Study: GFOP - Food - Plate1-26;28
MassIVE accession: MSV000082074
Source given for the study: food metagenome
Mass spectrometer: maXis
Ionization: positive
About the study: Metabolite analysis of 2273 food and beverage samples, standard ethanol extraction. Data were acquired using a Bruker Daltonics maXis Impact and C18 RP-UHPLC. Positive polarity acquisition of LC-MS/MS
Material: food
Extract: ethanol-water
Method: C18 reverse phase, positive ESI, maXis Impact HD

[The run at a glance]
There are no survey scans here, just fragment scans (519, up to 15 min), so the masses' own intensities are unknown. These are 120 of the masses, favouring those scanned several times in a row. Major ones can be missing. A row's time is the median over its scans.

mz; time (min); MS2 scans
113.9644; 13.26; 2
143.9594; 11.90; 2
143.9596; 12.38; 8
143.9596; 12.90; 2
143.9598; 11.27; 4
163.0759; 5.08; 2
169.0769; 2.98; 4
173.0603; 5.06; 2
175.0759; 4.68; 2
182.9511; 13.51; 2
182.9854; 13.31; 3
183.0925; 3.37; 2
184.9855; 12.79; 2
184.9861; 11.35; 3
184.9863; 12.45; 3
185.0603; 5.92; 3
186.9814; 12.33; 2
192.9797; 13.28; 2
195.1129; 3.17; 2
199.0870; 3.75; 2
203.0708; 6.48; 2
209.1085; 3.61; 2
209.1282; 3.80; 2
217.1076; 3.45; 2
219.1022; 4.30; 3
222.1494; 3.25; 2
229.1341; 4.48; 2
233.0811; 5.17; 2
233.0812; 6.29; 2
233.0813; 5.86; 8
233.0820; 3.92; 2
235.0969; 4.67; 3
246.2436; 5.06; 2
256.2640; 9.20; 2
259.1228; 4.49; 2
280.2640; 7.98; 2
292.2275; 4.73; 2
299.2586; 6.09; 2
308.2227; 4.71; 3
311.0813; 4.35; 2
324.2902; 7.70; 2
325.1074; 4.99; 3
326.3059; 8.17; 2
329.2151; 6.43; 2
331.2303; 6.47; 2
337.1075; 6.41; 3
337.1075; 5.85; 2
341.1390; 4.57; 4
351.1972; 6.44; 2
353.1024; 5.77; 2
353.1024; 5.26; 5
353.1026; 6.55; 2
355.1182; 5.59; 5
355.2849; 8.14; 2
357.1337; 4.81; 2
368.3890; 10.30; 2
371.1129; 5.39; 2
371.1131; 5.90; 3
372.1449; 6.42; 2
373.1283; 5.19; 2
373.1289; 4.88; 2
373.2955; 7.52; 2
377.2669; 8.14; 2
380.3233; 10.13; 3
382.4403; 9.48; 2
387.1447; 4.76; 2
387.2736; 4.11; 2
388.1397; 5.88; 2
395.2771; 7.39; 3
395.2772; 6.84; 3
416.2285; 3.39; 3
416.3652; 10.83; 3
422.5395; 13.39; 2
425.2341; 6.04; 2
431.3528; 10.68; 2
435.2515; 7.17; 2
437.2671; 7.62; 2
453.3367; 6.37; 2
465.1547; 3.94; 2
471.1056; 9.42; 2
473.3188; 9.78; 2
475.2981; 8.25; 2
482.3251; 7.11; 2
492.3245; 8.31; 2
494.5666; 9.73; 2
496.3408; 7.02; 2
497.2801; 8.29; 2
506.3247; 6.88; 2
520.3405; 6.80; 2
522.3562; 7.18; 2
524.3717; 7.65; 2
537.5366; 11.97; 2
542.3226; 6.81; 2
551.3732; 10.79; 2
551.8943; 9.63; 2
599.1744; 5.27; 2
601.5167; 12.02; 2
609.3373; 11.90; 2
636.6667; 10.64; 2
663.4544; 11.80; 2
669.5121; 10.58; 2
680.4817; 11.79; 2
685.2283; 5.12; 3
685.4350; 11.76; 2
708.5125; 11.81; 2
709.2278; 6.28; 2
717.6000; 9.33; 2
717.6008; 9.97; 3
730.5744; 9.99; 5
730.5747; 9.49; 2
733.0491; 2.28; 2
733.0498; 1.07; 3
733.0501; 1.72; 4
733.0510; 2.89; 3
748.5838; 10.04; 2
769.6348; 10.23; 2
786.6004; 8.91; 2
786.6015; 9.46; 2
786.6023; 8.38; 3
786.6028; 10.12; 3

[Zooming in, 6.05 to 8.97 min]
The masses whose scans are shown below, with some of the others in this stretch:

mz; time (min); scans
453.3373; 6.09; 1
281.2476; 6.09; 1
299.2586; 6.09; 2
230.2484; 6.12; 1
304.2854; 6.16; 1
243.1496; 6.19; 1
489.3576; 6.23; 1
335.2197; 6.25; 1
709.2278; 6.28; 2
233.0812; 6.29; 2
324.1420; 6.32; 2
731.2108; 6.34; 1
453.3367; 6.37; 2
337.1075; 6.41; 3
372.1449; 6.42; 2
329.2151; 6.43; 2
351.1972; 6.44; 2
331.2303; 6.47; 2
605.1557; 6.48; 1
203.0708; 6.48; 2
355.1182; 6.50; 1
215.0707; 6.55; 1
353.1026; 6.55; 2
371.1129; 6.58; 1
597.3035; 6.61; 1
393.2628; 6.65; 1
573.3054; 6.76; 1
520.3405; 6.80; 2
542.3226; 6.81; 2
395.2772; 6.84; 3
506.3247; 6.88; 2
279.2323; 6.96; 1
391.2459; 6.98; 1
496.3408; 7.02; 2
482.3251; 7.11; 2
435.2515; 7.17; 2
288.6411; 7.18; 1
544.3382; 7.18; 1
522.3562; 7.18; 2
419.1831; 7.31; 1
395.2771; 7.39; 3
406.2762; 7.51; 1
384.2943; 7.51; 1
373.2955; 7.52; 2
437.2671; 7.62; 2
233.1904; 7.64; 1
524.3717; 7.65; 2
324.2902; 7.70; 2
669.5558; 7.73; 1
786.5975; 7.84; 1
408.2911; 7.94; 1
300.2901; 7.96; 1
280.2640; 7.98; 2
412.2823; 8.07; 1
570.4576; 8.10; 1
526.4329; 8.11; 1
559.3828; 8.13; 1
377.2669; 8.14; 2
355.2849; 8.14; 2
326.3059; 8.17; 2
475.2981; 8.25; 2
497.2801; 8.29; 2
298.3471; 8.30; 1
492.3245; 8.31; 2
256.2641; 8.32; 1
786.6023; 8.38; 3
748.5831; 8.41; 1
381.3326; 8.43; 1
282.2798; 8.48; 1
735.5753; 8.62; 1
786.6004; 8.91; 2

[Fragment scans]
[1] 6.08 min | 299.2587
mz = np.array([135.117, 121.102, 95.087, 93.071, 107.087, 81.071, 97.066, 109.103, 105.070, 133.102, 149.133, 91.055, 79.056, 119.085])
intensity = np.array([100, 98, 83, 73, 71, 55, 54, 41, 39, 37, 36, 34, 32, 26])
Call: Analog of 11-deoxy Prostaglandin F1-beta (CCCCCC(O)C=CC1CCC(O)C1CCCCCCC(=O)O); mass difference -42.0106, -C2H2O. (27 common, 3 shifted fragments) Formula C18H34O3, [M+H]+. The formula is firmer than the structure.
Annotated peaks: m/z 81.071 C6H9+; m/z 91.055 C7H7+; m/z 93.071 C7H9+; m/z 95.087 C7H11+; m/z 105.070 C8H9+; m/z 107.087 C8H11+; m/z 119.085 C9H11+; m/z 121.102 C9H13+; m/z 133.102 C10H13+; m/z 135.117 C10H15+; m/z 149.133 C11H17+

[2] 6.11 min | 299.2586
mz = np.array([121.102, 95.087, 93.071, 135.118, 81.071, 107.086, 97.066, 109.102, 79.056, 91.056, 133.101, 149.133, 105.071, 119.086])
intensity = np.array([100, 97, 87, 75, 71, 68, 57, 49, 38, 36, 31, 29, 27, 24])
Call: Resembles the [M+H]+ spectrum of 11-deoxy Prostaglandin F1-beta (CCCCCC(O)C=CC1CCC(O)C1CCCCCCC(=O)O, m/z 341.2686); the precursor differs by -C2H2O. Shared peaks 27, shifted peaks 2. That gives C18H34O3 ([M+H]+). The formula is firmer than the structure.
Annotated peaks: m/z 81.071 C6H9+; m/z 91.056 C7H7+; m/z 93.071 C7H9+; m/z 95.087 C7H11+; m/z 105.071 C8H9+; m/z 107.086 C8H11+; m/z 109.102 C8H13+ (C10H22O3 lost); m/z 119.086 C9H11+; m/z 121.102 C9H13+; m/z 133.101 C10H13+; m/z 135.118 C10H15+; m/z 149.133 C11H17+

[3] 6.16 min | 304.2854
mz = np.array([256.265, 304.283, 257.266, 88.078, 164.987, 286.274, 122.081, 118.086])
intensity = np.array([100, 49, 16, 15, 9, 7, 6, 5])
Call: Ion formula probably C17H38NO3+. The call may need more than this one scan.
Chance of each structure for C17H37NO3 [M+H]+: N,N-bis(2-hydroxyethyl)tridecan-1-amine oxide, CCCCCCCCCCCCC[N+]([O-])(CCO)CCO (16%); none of these (84%)
Annotated peaks: m/z 122.081 C4H12NO3+ (C13H26 lost); m/z 256.265 C16H34NO+ (CH4O2 lost); m/z 304.283 precursor

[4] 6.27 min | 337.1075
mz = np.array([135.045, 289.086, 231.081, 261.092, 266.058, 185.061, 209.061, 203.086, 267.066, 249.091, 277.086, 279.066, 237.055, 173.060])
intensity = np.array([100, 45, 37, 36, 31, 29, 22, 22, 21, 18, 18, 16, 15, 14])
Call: Neutral formula C20H18O6 ([M+H-H2O]+); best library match Sesamin, SMILES c1cc2c(cc1C1OCC3C(c4ccc5c(c4)OCO5)OCC13)OCO2.
Annotated peaks: m/z 135.045 C8H7O2+; m/z 173.060 C11H9O2+ (C9H8O3 lost); m/z 185.061 C12H9O2+ (C8H8O3 lost); m/z 203.086 C16H11+ (C4H6O5 lost); m/z 209.061 C14H9O2+ (C6H8O3 lost); m/z 261.092 C18H13O2+ (C2H4O3 lost); m/z 266.058 C16H10O4+•; m/z 279.066 C17H11O4+ (C3H6O lost)

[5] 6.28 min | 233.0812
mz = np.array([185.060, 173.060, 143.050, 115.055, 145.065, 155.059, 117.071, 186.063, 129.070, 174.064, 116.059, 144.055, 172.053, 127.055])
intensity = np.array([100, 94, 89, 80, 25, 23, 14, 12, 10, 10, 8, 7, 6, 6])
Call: Ion formula C13H13O4+; adduct and structure open.
Annotated peaks: m/z 115.055 C9H7+ (C4H6O4 lost); m/z 117.071 C9H9+ (C4H4O4 lost); m/z 127.055 C10H7+ (C3H6O4 lost); m/z 129.070 C10H9+ (C3H4O4 lost); m/z 143.050 C10H7O+ (C3H6O3 lost); m/z 145.065 C10H9O+ (C3H4O3 lost); m/z 173.060 C11H9O2+ (C2H4O2 lost); m/z 185.060 C12H9O2+ (CH4O2 lost)

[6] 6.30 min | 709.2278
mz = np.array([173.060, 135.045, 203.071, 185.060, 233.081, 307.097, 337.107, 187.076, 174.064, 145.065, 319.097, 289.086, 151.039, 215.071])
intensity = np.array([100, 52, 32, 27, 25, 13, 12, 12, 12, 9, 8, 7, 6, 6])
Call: Ion formula C40H37O12+; adduct and structure open.
Annotated peaks: m/z 135.045 C8H7O2+; m/z 145.065 C10H9O+; m/z 151.039 C8H7O3+; m/z 173.060 C11H9O2+; m/z 185.060 C12H9O2+; m/z 203.071 C12H11O3+; m/z 215.071 C13H11O3+

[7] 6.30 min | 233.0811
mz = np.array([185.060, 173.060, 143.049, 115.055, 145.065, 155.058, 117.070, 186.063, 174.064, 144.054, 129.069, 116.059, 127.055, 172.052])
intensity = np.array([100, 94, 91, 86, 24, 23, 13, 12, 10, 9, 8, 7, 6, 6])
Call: Ion formula C13H13O4+; adduct and structure open.
Chance of each structure for C13H12O4 [M+H]+: methyl (2E,4E)-5-(1,3-benzodioxol-5-yl)penta-2,4-dienoate, COC(=O)C=CC=Cc1ccc2c(c1)OCO2 (6%); O=C1CC2Cc3cc4c(cc3CC2O1)OCO4 (4%); 5-(1,3-benzodioxol-5-yl)-3-methylpenta-2,4-dienoic acid, CC(C=Cc1ccc2c(c1)OCO2)=CC(=O)O (4%); none of these (86%)
Annotated peaks: m/z 115.055 C9H7+ (C4H6O4 lost); m/z 117.070 C9H9+ (C4H4O4 lost); m/z 127.055 C10H7+ (C3H6O4 lost); m/z 143.049 C10H7O+ (C3H6O3 lost); m/z 145.065 C10H9O+ (C3H4O3 lost); m/z 173.060 C11H9O2+ (C2H4O2 lost); m/z 185.060 C12H9O2+ (CH4O2 lost)

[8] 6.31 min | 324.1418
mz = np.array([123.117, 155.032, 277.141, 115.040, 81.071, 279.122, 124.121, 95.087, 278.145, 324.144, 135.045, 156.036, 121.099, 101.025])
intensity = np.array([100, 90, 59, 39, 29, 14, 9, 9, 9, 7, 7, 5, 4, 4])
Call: Ion C14H23NNaO6+, likely [M+Na]+ of C14H23NO6; structure open. Class: Fatty Acyls.
Annotated peaks: m/z 81.071 C6H9+; m/z 95.087 C7H11+; m/z 115.040 C5H7O3+; m/z 123.117 C9H15+; m/z 135.045 C8H7O2+; m/z 155.032 C5H8NaO4+ (C9H15NO2 lost); m/z 279.122 C13H20NaO5+ (CH3NO lost); m/z 324.144 precursor

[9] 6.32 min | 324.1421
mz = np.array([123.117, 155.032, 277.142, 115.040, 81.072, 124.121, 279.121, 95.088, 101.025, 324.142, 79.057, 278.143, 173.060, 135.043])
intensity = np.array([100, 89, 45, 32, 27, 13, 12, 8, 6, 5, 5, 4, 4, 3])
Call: Ion C14H23NNaO6+, likely [M+Na]+ of C14H23NO6; structure open. Class: Fatty Acyls.
Annotated peaks: m/z 115.040 C5H7O3+; m/z 123.117 C9H15+; m/z 155.032 C5H8NaO4+ (C9H15NO2 lost); m/z 279.121 C13H20NaO5+ (CH3NO lost); m/z 324.142 precursor

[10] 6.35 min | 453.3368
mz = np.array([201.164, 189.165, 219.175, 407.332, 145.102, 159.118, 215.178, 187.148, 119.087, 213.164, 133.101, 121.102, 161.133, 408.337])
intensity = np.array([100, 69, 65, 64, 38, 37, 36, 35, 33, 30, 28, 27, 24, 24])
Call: Ion formula C30H45O3+; adduct and structure open. Class: Prenol lipids.
Annotated peaks: m/z 119.087 C9H11+; m/z 121.102 C9H13+; m/z 145.102 C11H13+; m/z 159.118 C12H15+; m/z 161.133 C12H17+; m/z 189.165 C14H21+; m/z 201.164 C15H21+; m/z 219.175 C15H23O+; m/z 407.332 C29H43O+ (CH2O2 lost)

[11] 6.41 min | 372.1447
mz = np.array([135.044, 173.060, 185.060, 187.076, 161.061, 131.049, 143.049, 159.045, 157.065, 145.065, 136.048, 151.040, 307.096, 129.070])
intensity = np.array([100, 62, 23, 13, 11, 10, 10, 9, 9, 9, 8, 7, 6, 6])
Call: Neutral formula C20H18O6 ([M+NH4]+); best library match Sesamin, SMILES c1cc2c(cc1C1OCC3C(c4ccc5c(c4)OCO5)OCC13)OCO2.
Annotated peaks: m/z 129.070 C10H9+; m/z 131.049 C9H7O+; m/z 135.044 C8H7O2+; m/z 143.049 C10H7O+; m/z 145.065 C10H9O+; m/z 151.040 C8H7O3+; m/z 157.065 C11H9O+; m/z 159.045 C10H7O2+; m/z 161.061 C10H9O2+; m/z 173.060 C11H9O2+ (C9H13NO4 lost); m/z 185.060 C12H9O2+ (C8H13NO4 lost); m/z 187.076 C12H11O2+ (C8H11NO4 lost)

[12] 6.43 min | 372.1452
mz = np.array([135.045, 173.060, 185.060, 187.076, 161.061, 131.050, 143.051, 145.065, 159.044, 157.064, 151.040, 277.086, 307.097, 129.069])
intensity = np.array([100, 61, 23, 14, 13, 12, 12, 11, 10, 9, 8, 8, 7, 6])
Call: Level 2: Sesamin | C20H18O6 | [M+NH4]+ | C1Oc2ccc(C3OCC4C(c5ccc6c(c5)OCO6)OCC34)cc2O1.
Annotated peaks: m/z 131.050 C9H7O+; m/z 135.045 C8H7O2+; m/z 145.065 C10H9O+; m/z 151.040 C8H7O3+; m/z 161.061 C10H9O2+; m/z 173.060 C11H9O2+ (C9H13NO4 lost); m/z 187.076 C12H11O2+ (C8H11NO4 lost)

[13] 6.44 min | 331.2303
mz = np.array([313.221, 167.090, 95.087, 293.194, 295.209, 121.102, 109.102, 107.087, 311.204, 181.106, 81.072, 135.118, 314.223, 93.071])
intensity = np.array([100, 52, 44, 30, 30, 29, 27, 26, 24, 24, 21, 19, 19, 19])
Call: Ion formula probably C18H35O3S+.
Annotated peaks: m/z 93.071 C7H9+; m/z 95.087 C7H11+; m/z 107.087 C8H11+; m/z 109.102 C8H13+; m/z 121.102 C9H13+; m/z 135.118 C10H15+; m/z 167.090 C10H15S+; m/z 181.106 C11H17S+; m/z 313.221 C18H33O2S+ (H2O lost)

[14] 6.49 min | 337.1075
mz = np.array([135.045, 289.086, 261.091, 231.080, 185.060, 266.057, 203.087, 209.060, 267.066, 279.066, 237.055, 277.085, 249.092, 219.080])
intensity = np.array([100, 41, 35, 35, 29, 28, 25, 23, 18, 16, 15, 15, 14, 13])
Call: Neutral formula C20H18O6 ([M+H-H2O]+); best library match Sesamin, SMILES c1cc2c(cc1C1OCC3C(c4ccc5c(c4)OCO5)OCC13)OCO2.
Annotated peaks: m/z 135.045 C8H7O2+; m/z 185.060 C12H9O2+ (C8H8O3 lost); m/z 203.087 C16H11+ (C4H6O5 lost); m/z 249.092 C17H13O2+ (C3H4O3 lost); m/z 279.066 C17H11O4+ (C3H6O lost)

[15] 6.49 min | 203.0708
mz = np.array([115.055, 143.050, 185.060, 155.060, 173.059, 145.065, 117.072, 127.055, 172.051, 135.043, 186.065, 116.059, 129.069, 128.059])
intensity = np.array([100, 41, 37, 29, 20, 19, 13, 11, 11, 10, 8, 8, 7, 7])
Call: Ion formula C12H11O3+; adduct and structure open.
Chance of each structure for C12H10O3 [M+H]+: 5-(1,3-benzodioxol-5-yl)penta-2,4-dienal, O=CC=CC=Cc1ccc2c(c1)OCO2 (20%); none of these (80%)
Annotated peaks: m/z 115.055 C9H7+ (C3H4O3 lost); m/z 117.072 C9H9+ (C3H2O3 lost); m/z 127.055 C10H7+ (C2H4O3 lost); m/z 143.050 C10H7O+ (C2H4O2 lost); m/z 145.065 C10H9O+ (C2H2O2 lost); m/z 185.060 C12H9O2+ (H2O lost)

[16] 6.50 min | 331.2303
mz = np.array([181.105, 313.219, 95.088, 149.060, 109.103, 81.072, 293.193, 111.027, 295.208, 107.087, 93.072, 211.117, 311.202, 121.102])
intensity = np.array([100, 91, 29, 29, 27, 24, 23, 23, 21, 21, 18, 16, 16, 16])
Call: Fragments with one fitting formula: 121.102 C9H13+, 109.103 C8H13+, 107.087 C8H11+.

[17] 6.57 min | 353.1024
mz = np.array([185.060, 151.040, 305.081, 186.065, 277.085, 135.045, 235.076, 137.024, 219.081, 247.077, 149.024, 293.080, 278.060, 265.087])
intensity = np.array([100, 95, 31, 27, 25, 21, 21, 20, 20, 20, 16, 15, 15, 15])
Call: Unknown.

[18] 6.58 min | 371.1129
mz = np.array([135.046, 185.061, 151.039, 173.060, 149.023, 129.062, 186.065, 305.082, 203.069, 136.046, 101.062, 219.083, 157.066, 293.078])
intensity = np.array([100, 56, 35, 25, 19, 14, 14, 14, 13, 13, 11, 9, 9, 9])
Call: Ion formula probably C20H19O7+. Another ion of the same compound would help confirm this.
Annotated peaks: m/z 135.046 C8H7O2+; m/z 149.023 C8H5O3+; m/z 157.066 C11H9O+; m/z 173.060 C11H9O2+ (C9H10O5 lost); m/z 185.061 C12H9O2+ (C8H10O5 lost); m/z 305.082 C19H13O4+

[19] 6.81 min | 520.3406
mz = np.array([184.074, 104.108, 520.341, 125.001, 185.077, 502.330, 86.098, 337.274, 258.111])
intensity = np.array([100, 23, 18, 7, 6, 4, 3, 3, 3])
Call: lysophosphatidylcholine; LPC 18:2; C26H50NO7P; [M+H]+. The chain is known only by its carbons and double bonds.
Annotated peaks: m/z 104.108 C5H14NO+; m/z 125.001 C2H6O4P+; m/z 184.074 C5H15NO4P+; m/z 520.341 precursor

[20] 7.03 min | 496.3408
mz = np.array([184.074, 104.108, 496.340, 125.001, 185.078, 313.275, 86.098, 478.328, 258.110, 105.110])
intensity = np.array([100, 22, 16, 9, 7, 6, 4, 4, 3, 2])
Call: Level 3: LPC 16:0 | C24H50NO7P | [M+H]+.
Annotated peaks: m/z 86.098 C5H12N+; m/z 104.108 C5H14NO+; m/z 125.001 C2H6O4P+; m/z 313.275 C19H37O3+ (C5H14NO4P lost); m/z 496.340 precursor

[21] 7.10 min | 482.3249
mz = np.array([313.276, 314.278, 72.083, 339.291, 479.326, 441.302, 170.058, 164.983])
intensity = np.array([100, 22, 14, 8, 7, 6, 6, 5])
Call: Ion formula C23H49NO7P+; adduct and structure open.
Annotated peaks: m/z 170.058 C4H13NO4P+; m/z 313.276 C19H37O3+ (C4H12NO4P lost); m/z 339.291 C21H39O3+; m/z 441.302 C21H46O7P+ (C2H3N lost)

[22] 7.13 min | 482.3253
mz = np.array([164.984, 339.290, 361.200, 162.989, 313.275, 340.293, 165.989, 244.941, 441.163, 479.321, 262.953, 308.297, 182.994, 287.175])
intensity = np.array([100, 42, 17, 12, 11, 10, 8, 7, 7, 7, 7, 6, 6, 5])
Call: Ion formula C23H49NO7P+; adduct and structure open. This scan alone may not settle the call. Much of the strong signal is not assigned to this ion.

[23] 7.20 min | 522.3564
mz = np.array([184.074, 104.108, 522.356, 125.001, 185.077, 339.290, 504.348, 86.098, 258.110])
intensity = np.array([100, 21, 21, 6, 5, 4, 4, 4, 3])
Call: Fragments are those of a lysophosphatidylcholine. Mass fits LPC 18:1, C26H52NO7P, as [M+H]+.
Annotated peaks: m/z 104.108 C5H14NO+; m/z 125.001 C2H6O4P+; m/z 184.074 C5H15NO4P+; m/z 339.290 C21H39O3+ (C5H14NO4P lost); m/z 504.348 C26H51NO6P+ (H2O lost); m/z 522.356 precursor

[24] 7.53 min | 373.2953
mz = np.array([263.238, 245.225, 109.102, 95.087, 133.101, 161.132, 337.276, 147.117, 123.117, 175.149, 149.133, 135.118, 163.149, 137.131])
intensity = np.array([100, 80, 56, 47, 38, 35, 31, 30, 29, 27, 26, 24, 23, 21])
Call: Tentatively the lipid MG 18:1;O (C21H40O5, [M+H]+).
Annotated peaks: m/z 109.102 C8H13+; m/z 123.117 C9H15+; m/z 133.101 C10H13+; m/z 135.118 C10H15+; m/z 147.117 C11H15+; m/z 149.133 C11H17+; m/z 163.149 C12H19+; m/z 175.149 C13H19+; m/z 263.238 C18H31O+; m/z 337.276 C21H37O3+ (2 H2O lost)

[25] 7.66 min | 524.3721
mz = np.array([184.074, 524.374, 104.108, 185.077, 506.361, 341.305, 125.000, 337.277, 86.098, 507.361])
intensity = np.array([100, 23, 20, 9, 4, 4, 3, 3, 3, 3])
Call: Level 3: LPC 18:0 | C26H54NO7P | [M+H]+.
Annotated peaks: m/z 104.108 C5H14NO+; m/z 524.374 precursor

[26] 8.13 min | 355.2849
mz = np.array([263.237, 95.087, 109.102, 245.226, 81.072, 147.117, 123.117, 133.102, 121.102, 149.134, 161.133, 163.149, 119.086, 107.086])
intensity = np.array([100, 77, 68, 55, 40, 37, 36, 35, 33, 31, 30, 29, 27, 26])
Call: Ion formula C21H39O4+; adduct and structure open.
Annotated peaks: m/z 107.086 C8H11+; m/z 109.102 C8H13+; m/z 119.086 C9H11+; m/z 121.102 C9H13+; m/z 123.117 C9H15+; m/z 133.102 C10H13+; m/z 149.134 C11H17+; m/z 161.133 C12H17+; m/z 163.149 C12H19+ (C9H20O4 lost)

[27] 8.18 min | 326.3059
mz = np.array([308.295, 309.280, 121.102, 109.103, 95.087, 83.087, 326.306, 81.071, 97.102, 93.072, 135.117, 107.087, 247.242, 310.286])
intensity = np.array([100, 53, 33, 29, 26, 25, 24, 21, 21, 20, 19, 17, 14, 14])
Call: NAE 18:1, C20H39NO2, [M+H]+ (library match).
Annotated peaks: m/z 81.071 C6H9+; m/z 83.087 C6H11+; m/z 97.102 C7H13+; m/z 107.087 C8H11+; m/z 109.103 C8H13+; m/z 121.102 C9H13+; m/z 135.117 C10H15+; m/z 309.280 C20H37O2+ (NH3 lost); m/z 326.306 precursor

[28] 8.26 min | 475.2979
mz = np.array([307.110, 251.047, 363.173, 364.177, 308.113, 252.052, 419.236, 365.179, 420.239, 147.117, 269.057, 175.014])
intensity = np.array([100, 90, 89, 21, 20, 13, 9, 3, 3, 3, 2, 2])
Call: Ion formula C28H44O4P+; adduct and structure open. Another ion of the same compound would help confirm this.

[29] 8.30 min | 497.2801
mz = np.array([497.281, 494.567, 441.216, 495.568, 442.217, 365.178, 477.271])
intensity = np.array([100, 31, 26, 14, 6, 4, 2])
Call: Ion formula C28H43NaO4P+; adduct and structure open. Another ion of the same compound would help confirm this.

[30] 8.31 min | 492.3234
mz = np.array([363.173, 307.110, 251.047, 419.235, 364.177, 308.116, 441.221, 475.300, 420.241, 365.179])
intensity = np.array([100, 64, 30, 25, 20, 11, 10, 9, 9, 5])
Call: Tentatively bis(2,4-ditert-butylphenyl) hydrogen phosphate, CC(C)(C)c1ccc(OP(=O)(O)Oc2ccc(C(C)(C)C)cc2C(C)(C)C)c(C(C)(C)C)c1 (C28H43O4P, [M+NH4]+).
Chance of each structure for C28H43O4P [M+NH4]+: bis(2,4-ditert-butylphenyl) hydrogen phosphate, CC(C)(C)c1ccc(OP(=O)(O)Oc2ccc(C(C)(C)C)cc2C(C)(C)C)c(C(C)(C)C)c1 (64%); bis(2,6-ditert-butylphenyl) hydrogen phosphate, CC(C)(C)c1cccc(C(C)(C)C)c1OP(=O)(O)Oc1c(C(C)(C)C)cccc1C(C)(C)C (4%); bis(3,5-ditert-butylphenyl) hydrogen phosphate, CC(C)(C)c1cc(OP(=O)(O)Oc2cc(C(C)(C)C)cc(C(C)(C)C)c2)cc(C(C)(C)C)c1 (3%); none of these (29%)
Annotated peaks: m/z 307.110 C16H20O4P+ (C12H27N lost); m/z 363.173 C20H28O4P+ (C8H19N lost); m/z 475.300 C28H44O4P+ (NH3 lost)

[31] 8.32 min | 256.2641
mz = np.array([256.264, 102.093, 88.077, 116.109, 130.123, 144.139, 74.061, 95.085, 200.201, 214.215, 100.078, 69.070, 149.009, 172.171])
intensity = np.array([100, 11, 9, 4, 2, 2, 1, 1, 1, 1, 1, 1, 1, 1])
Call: Tentatively Palmitamide, CCCCCCCCCCCCCCCC(N)=O or a related isomer (C16H33NO, [M+H]+). This scan alone may not settle the call.
Chance of each structure for C16H33NO [M+H]+: Palmitamide, CCCCCCCCCCCCCCCC(N)=O (29%); N-tetradecylacetamide, CCCCCCCCCCCCCCNC(C)=O (4%); none of these (67%)
Annotated peaks: m/z 69.070 C5H9+ (C11H25NO lost); m/z 74.061 C3H8NO+ (C13H26 lost); m/z 88.077 C4H10NO+ (C12H24 lost); m/z 95.085 C7H11+; m/z 102.093 C5H12NO+ (C11H22 lost); m/z 116.109 C6H14NO+ (C10H20 lost); m/z 130.123 C7H16NO+ (C9H18 lost); m/z 144.139 C8H18NO+ (C8H16 lost); m/z 172.171 C10H22NO+ (C6H12 lost); m/z 256.264 precursor

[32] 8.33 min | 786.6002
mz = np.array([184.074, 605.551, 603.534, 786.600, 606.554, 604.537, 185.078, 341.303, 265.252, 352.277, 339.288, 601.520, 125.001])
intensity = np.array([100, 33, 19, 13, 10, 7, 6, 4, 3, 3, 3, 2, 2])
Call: Fragments are those of a phosphatidylcholine. Mass fits PC 36:2, C44H84NO8P, as [M+H]+.

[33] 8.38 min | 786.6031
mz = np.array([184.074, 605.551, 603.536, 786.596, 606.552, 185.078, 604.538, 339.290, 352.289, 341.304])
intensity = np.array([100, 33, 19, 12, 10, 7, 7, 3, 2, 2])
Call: phosphatidylcholine; PC 36:2; C44H84NO8P; [M+H]+.
Annotated peaks: m/z 184.074 C5H15NO4P+

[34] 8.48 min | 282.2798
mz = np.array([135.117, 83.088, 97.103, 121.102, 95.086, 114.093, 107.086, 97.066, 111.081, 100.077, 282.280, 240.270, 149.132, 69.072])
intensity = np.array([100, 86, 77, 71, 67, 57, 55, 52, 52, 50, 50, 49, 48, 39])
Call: Ion formula C18H36NO+; adduct and structure open.
Annotated peaks: m/z 95.086 C7H11+ (C11H25NO lost); m/z 97.066 C6H9O+ (C12H27N lost); m/z 100.077 C5H10NO+ (C13H26 lost); m/z 107.086 C8H11+; m/z 111.081 C7H11O+ (C11H25N lost); m/z 114.093 C6H12NO+ (C12H24 lost); m/z 121.102 C9H13+; m/z 240.270 C16H34N+ (C2H2O lost); m/z 282.280 precursor

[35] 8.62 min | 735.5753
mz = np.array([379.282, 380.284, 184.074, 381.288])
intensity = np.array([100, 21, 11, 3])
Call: Ion formula probably C42H80NaO8+. This scan alone may not settle the call.

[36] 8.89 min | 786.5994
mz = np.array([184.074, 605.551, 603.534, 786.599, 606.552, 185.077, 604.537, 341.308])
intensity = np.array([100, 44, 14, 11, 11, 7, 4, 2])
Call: Level 3: PC 36:2 | C44H84NO8P | [M+H]+. Sum composition; the individual chains are not resolved.
Annotated peaks: m/z 184.074 C5H15NO4P+; m/z 606.552 C38H72NO4+ (C6H13O4P lost); m/z 786.599 precursor

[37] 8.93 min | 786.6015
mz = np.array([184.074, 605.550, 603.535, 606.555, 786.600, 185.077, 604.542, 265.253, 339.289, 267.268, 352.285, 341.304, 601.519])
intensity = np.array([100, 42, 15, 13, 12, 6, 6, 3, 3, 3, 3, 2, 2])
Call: Lipid: PC 36:2 (C44H84NO8P, [M+H]+).
Annotated peaks: m/z 184.074 C5H15NO4P+; m/z 786.600 precursor

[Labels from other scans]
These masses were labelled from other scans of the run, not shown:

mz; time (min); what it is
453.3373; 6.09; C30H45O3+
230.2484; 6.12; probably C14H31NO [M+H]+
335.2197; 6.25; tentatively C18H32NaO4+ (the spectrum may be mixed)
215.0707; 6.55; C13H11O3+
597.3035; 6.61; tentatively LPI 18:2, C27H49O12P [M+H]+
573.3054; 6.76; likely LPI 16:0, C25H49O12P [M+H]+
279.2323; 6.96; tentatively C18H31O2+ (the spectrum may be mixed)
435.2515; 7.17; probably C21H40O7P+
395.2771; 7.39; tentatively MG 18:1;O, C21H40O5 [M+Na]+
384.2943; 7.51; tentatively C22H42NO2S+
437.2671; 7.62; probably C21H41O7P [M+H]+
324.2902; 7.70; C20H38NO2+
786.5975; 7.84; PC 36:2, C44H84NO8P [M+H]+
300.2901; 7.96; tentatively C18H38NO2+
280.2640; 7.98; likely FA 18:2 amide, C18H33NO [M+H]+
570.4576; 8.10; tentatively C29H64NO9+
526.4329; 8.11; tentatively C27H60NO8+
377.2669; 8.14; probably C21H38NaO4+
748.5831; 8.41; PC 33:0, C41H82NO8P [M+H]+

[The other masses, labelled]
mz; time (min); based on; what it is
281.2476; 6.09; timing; probably [M+H-H2O]+ of the molecule that gives 299.2586 (C18H34O3)
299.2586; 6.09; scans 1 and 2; probably C18H34O3 [M+H]+
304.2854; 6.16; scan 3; tentatively C17H38NO3+
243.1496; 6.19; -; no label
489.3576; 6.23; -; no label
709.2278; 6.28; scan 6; C40H37O12+
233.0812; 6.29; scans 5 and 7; C13H13O4+
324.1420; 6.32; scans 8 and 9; probably C14H23NO6 [M+Na]+
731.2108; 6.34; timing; probably [2M+Na]+ of the molecule that gives 372.1449 (putatively Sesamin)
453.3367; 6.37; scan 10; C30H45O3+
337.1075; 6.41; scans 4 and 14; putatively Sesamin, C20H18O6 [M+H-H2O]+
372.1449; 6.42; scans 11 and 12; putatively Sesamin, C20H18O6 [M+NH4]+
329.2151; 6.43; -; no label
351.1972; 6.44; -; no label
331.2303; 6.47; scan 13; tentatively C18H35O3S+
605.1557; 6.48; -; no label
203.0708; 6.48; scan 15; C12H11O3+
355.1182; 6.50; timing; probably [M+H]+ of the molecule that gives 372.1449 (putatively Sesamin)
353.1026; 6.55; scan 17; no label
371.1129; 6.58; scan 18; tentatively C20H19O7+
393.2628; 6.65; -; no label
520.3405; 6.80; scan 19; LPC 18:2, C26H50NO7P [M+H]+
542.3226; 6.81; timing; probably [M+Na]+ of the molecule that gives 520.3405 (LPC 18:2)
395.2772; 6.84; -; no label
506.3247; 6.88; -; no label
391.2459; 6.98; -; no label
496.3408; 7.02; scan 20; LPC 16:0, C24H50NO7P [M+H]+
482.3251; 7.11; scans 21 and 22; C23H49NO7P+
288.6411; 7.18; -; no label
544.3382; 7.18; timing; probably [M+Na]+ of the molecule that gives 522.3562 (LPC 18:1)
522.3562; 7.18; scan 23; LPC 18:1, C26H52NO7P [M+H]+
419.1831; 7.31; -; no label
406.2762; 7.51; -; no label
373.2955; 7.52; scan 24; tentatively MG 18:1;O, C21H40O5 [M+H]+
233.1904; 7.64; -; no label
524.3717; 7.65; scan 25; LPC 18:0, C26H54NO7P [M+H]+
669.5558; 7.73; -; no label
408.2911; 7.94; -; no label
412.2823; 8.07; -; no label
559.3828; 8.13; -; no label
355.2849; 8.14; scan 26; C21H39O4+
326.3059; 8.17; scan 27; putatively NAE 18:1, C20H39NO2 [M+H]+
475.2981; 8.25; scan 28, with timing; probably [M+H]+ of the molecule that gives 492.3245 (C28H43O4P), usually a lab contaminant
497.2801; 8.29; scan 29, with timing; probably [M+Na]+ of the molecule that gives 492.3245 (C28H43O4P), usually a lab contaminant
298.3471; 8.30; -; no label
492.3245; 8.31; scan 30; tentatively bis(2,4-ditert-butylphenyl) hydrogen phosphate, C28H43O4P [M+NH4]+, usually a lab contaminant
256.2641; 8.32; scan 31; tentatively Palmitamide or an isomer, C16H33NO [M+H]+, usually a lab contaminant
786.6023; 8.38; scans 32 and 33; PC 36:2, C44H84NO8P [M+H]+
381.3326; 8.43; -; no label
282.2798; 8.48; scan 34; C18H36NO+
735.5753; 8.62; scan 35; tentatively C42H80NaO8+
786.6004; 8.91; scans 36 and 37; PC 36:2, C44H84NO8P [M+H]+

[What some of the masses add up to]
- At 6.09 min, 2 masses probably come from one molecule, C18H34O3: 299.2586 [M+H]+ and 281.2476 [M+H-H2O]+.
- At 6.42 min, 3 masses probably come from one molecule, putatively Sesamin (C20H18O6): 372.1449 [M+NH4]+, 355.1182 [M+H]+ and 731.2108 [2M+Na]+.
- At 6.80 min, 2 masses probably come from one molecule, LPC 18:2 (C26H50NO7P): 520.3405 [M+H]+ and 542.3226 [M+Na]+.
- At 7.18 min, 2 masses probably come from one molecule, LPC 18:1 (C26H52NO7P): 522.3562 [M+H]+ and 544.3382 [M+Na]+.
- At 8.31 min, 3 masses probably come from one molecule, tentatively bis(2,4-ditert-butylphenyl) hydrogen phosphate (C28H43O4P), usually a lab contaminant: 492.3245 [M+NH4]+, 475.2981 [M+H]+ and 497.2801 [M+Na]+.